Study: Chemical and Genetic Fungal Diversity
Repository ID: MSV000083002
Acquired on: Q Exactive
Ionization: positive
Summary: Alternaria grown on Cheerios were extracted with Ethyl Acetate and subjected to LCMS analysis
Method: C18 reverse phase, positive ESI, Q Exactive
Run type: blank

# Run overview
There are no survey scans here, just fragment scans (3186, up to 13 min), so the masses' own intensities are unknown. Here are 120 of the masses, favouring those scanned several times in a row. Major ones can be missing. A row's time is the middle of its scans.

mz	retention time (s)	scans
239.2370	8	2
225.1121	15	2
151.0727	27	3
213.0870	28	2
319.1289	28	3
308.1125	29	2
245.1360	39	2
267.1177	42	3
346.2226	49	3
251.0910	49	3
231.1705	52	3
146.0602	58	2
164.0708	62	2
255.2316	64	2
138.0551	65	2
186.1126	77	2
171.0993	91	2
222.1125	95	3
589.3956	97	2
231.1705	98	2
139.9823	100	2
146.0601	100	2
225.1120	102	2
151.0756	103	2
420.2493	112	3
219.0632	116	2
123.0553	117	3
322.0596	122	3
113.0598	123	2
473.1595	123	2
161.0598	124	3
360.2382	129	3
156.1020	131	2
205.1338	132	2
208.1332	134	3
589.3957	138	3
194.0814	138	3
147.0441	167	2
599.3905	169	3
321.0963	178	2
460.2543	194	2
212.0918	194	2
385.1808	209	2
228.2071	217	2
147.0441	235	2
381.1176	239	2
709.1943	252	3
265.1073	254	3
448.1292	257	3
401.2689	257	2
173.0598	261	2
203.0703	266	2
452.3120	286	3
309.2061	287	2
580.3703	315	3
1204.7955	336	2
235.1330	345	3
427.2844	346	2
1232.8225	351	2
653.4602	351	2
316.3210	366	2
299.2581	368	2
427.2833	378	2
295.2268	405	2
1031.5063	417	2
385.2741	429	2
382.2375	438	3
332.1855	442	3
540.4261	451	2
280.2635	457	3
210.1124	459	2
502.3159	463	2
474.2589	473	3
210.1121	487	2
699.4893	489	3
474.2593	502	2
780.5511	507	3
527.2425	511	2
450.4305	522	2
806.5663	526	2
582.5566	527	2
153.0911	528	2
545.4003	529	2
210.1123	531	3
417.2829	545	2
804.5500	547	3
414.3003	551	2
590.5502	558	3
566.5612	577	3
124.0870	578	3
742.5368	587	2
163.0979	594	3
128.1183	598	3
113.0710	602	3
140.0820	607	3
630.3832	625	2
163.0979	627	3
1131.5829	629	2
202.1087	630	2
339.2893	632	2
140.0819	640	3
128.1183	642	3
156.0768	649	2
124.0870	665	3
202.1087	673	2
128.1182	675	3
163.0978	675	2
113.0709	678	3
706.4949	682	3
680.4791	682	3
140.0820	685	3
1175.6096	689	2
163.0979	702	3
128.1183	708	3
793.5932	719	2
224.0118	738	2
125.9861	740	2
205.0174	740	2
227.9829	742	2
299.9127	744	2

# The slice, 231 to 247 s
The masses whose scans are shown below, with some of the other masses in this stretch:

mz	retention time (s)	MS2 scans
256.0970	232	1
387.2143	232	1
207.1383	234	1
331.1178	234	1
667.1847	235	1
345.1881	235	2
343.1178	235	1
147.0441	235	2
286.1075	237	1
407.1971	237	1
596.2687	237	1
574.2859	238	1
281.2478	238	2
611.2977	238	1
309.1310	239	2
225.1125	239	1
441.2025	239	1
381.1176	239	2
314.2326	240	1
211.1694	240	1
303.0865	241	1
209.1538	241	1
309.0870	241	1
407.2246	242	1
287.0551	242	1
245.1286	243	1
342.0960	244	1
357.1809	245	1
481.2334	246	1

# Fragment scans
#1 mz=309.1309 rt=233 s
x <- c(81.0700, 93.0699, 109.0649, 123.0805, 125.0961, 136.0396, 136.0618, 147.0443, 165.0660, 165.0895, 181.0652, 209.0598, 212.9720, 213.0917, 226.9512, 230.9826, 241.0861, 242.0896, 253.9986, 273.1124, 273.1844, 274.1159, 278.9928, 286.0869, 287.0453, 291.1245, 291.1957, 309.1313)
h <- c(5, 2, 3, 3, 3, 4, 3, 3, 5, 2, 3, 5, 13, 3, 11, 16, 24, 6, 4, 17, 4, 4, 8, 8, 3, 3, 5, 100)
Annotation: Tentative composition C14H22NaO6+. This ion alone may not settle the call.

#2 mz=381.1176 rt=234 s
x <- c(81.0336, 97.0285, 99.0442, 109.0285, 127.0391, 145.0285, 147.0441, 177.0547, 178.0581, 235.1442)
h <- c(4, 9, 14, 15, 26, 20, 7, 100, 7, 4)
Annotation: Assigned product ions: 177.0547 C10H9O3+, 145.0285 C9H5O2+, 127.0391 C6H7O3+, 109.0285 C6H5O2+. Ion formula C18H21O9+; adduct and structure open. Estimated probability 0.99. Class: Cinnamic acids and derivatives.
Chance of each structure for C18H22O10 [M+H-H2O]+:
0.09 COc1cc(C=CC(=O)OCC2OC(O)C(O)C(OC(C)=O)C2O)ccc1O (in silico)
0.05 COc1cc(C=CC(=O)OC2C(O)OC(CO)C(O)C2OC(C)=O)ccc1O
0.03 COc1cc(C=CC(=O)OCC2OC(O)C(O)C(O)C2OC(C)=O)ccc1O (in silico)
0.83 other

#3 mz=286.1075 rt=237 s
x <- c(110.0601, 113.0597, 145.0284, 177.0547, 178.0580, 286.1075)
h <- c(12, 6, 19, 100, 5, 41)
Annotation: Fragment formulas: 177.0547 C10H9O3+, 145.0284 C9H5O2+, 110.0601 C6H8NO+. Ion C16H16NO4+, likely [M+H]+ of C16H15NO4; structure open. Estimated probability 1.00. Class: Cinnamic acids and derivatives.

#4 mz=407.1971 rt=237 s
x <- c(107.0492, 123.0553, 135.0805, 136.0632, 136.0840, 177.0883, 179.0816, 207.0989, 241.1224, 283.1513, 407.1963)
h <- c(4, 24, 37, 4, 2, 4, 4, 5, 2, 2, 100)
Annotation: Fragments: 179.0816 C9H11N2O2+, 135.0805 C9H11O+, 123.0553 C6H7N2O+. Tentative composition C24H27N2O4+. Estimated probability 0.69.
Chance of each structure for C24H27N2O4 [M]+:
0.15 CC(C)(c1ccc(O)cc1)c1ccc(OCC(O)C[n+]2cccc(C(N)=O)c2)cc1 (in silico)
0.85 other

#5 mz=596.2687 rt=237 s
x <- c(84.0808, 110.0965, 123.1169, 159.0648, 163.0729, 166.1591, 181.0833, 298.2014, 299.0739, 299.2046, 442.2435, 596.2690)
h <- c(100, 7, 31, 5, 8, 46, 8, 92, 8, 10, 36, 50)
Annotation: Tentative composition C27H43NNaO12+. This ion alone may not settle the call. Estimated probability 0.76.

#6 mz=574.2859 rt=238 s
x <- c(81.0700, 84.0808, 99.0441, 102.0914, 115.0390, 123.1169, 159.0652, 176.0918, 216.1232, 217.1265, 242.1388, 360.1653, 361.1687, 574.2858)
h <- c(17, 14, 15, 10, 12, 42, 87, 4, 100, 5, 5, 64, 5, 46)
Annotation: Assigned ions: 216.1232 C10H18NO4+, 159.0652 C7H11O4+. Tentative composition C27H44NO12+. Estimated probability 0.78.

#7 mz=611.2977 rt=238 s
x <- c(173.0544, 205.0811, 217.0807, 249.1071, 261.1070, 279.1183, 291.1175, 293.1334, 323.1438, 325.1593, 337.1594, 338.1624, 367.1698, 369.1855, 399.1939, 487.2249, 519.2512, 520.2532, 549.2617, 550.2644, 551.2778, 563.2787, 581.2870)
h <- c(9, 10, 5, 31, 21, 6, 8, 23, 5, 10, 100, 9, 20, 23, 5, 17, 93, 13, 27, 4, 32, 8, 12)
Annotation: Neutral losses: CH2O to 581.2870, C2H4O2 to 551.2778.

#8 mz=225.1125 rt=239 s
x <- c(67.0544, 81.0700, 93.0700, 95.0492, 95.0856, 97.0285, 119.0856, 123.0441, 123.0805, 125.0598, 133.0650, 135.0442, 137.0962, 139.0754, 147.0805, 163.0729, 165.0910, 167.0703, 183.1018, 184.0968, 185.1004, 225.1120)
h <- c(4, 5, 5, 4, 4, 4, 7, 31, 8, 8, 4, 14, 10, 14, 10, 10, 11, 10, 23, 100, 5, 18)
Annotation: Assigned product ions: 183.1018 C10H15O3+, 135.0442 C8H7O2+, 123.0441 C7H7O2+. Ion formula C12H17O4+; adduct and structure open. Estimated probability 0.99.

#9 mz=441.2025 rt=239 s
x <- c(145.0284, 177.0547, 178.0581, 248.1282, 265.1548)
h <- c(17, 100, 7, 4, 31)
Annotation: Neutral losses: C10H8O3 (a feruloyl unit) to 265.1548. Marker ions: 177.0547 feruloyl acylium. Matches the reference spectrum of Diferuloyl putrescine. Formula C24H28N2O6, ion [M+H]+, structure c1cc(C=CC(=O)NCCCCNC(=O)C=Cc2ccc(O)c(OC)c2)cc(OC)c1O. A positional isomer or stereoisomer could give the same spectrum. Compound class: Phenols.

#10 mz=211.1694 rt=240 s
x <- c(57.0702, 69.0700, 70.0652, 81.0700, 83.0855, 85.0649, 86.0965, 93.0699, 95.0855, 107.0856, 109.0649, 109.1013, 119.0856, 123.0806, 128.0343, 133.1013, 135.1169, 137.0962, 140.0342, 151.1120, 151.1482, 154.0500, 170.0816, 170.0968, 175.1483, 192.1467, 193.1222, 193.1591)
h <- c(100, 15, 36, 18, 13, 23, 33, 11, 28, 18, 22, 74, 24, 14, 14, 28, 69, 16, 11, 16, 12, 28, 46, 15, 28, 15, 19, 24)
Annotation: Neutral losses: H2O to 193.1591, 2 H2O to 175.1483, C2H4O2 to 151.1482. Fragments with one fitting formula: 135.1169 C10H15+, 109.1013 C8H13+, 95.0855 C7H11+, 85.0649 C5H9O+, 57.0702 C4H9+.

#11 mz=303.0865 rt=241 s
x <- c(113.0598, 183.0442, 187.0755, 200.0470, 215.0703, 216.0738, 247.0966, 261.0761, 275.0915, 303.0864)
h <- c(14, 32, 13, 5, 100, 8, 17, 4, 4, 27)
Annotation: Assigned ions: 247.0966 C14H15O4+, 215.0703 C13H11O3+, 183.0442 C12H7O2+. [M+H]+ of C16H14O6; a weak lead is COc1cc(C=O)cc(-c2cc(C=O)cc(OC)c2O)c1O or something close to it. Estimated probability 0.51.
Chance of each structure for C16H14O6 [M+H]+:
0.42 COc1cc(C=O)cc(-c2cc(C=O)cc(OC)c2O)c1O
0.58 other

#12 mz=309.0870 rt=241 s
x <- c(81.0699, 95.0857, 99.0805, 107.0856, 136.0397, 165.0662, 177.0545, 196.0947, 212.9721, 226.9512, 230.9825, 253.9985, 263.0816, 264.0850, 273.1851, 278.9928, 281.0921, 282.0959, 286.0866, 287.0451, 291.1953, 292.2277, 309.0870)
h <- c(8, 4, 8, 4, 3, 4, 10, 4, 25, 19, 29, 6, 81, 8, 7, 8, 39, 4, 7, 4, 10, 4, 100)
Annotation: [M+H]+ of C17H12N2O4, probably Flazin, O=C(O)c1cc2c([nH]c3ccccc32)c(-c2ccc(CO)o2)n1. This scan alone may not settle the call. Estimated probability 0.71.
Chance of each structure for C17H12N2O4 [M+H]+:
0.71 Flazin, O=C(O)c1cc2c([nH]c3ccccc32)c(-c2ccc(CO)o2)n1
0.29 other

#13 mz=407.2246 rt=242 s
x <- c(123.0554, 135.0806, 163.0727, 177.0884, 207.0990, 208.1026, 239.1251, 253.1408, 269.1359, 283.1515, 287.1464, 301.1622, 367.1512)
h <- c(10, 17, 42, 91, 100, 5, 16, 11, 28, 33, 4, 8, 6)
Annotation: Fragment formulas: 207.0990 C8H11N6O+, 177.0884 C7H9N6+. Ion C15H31N6O7+, likely [M+H]+ of C15H30N6O7; structure open. Estimated probability 0.75.
Chance of each structure for C15H30N6O7 [M+H]+:
0.49 COCOCN(COC)c1nc(N(CO)COC)nc(N(COC)COC)n1
0.51 other

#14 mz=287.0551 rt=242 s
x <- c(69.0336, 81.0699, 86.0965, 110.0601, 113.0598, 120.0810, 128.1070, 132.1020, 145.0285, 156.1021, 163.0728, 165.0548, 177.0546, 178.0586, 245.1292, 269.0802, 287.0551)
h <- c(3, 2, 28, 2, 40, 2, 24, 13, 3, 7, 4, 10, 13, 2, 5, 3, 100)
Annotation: Fragments with one fitting formula: 132.1020 C6H14NO2+, 86.0965 C5H12N+, 69.0336 C4H5O+. Often a marker: 86.0965 (leucine or isoleucine immonium); isomers are possible.

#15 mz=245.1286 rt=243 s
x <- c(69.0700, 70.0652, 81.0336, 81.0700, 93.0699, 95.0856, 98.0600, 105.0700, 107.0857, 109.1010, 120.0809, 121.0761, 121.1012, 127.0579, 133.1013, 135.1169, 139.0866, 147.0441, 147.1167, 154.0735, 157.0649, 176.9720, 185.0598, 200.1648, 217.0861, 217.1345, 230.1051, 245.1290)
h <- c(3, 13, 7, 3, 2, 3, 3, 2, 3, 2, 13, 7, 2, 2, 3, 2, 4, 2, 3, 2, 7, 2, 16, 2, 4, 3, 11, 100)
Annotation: Assigned product ions: 185.0598 C12H9O2+, 120.0809 C8H10N+, 70.0652 C4H8N+. [M+H]+ of C14H16N2O2; probably cyclo(L-Phe-D-Pro), O=C1NC(Cc2ccccc2)C(=O)N2CCCC12 or a near isomer. Estimated probability 0.80.

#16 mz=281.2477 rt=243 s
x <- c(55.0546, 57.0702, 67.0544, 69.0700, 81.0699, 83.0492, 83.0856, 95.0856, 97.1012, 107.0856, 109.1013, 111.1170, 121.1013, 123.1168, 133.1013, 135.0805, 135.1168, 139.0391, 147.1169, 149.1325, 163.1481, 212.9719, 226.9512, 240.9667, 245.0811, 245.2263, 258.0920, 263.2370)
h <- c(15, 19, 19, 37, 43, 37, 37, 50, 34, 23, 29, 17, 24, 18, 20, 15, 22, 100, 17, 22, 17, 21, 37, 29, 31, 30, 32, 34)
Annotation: Peaks explained: 97.1012 C7H13+, 95.0856 C7H11+, 83.0856 C6H11+, 83.0492 C5H7O+, 81.0699 C6H9+, 69.0700 C5H9+. Ion formula C18H33O2+; adduct and structure open. Estimated probability 1.00. Class: Fatty Acyls.

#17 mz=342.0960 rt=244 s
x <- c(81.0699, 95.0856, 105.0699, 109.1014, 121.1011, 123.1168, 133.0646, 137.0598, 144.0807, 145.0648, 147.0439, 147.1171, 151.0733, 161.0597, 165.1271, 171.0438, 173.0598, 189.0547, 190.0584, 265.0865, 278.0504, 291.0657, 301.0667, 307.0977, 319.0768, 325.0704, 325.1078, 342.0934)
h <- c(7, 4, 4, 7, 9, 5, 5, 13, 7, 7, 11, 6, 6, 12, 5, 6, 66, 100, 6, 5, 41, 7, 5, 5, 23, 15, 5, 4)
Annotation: Tentative composition C18H16NO6+. This scan alone may not settle the call. Estimated probability 0.55.

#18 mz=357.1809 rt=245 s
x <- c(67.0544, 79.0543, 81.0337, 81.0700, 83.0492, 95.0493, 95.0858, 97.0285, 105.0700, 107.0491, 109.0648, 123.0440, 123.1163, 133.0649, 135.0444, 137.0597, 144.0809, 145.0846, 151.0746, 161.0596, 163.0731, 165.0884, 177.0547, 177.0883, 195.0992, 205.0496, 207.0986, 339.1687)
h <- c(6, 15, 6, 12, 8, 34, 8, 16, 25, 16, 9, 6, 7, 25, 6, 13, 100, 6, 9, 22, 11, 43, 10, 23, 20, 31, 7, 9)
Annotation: Tentative composition C20H25N2O4+. This scan alone may not settle the call. Estimated probability 0.75.

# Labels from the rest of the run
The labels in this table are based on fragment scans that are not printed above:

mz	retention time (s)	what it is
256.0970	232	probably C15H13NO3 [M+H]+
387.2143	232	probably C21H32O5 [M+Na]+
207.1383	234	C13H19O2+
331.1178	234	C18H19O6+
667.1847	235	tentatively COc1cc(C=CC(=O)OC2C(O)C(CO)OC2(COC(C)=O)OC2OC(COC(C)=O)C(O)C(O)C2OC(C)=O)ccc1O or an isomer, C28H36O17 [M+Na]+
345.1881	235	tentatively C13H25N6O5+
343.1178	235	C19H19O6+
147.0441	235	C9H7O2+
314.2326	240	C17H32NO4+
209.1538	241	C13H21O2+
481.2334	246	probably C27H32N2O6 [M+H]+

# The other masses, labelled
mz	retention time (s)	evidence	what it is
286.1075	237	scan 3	probably C16H15NO4 [M+H]+
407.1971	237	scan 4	tentatively C24H27N2O4+
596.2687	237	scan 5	tentatively C27H43NNaO12+
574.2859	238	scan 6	tentatively C27H44NO12+
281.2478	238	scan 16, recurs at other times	C18H33O2+ (perhaps background, or a peak's tail)
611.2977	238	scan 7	not assigned
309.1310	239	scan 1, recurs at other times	tentatively C14H22NaO6+ (perhaps background, or a peak's tail)
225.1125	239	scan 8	C12H17O4+
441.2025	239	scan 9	putatively Diferuloyl putrescine, C24H28N2O6 [M+H]+
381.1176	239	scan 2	C18H21O9+
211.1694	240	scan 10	not assigned
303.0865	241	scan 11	tentatively COc1cc(C=O)cc(-c2cc(C=O)cc(OC)c2O)c1O or an isomer, C16H14O6 [M+H]+
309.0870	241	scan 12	likely Flazin, C17H12N2O4 [M+H]+
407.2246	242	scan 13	probably C15H30N6O7 [M+H]+
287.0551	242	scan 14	not assigned
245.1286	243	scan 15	likely cyclo(L-Phe-D-Pro) or an isomer, C14H16N2O2 [M+H]+
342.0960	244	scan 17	tentatively C18H16NO6+
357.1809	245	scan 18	tentatively C20H25N2O4+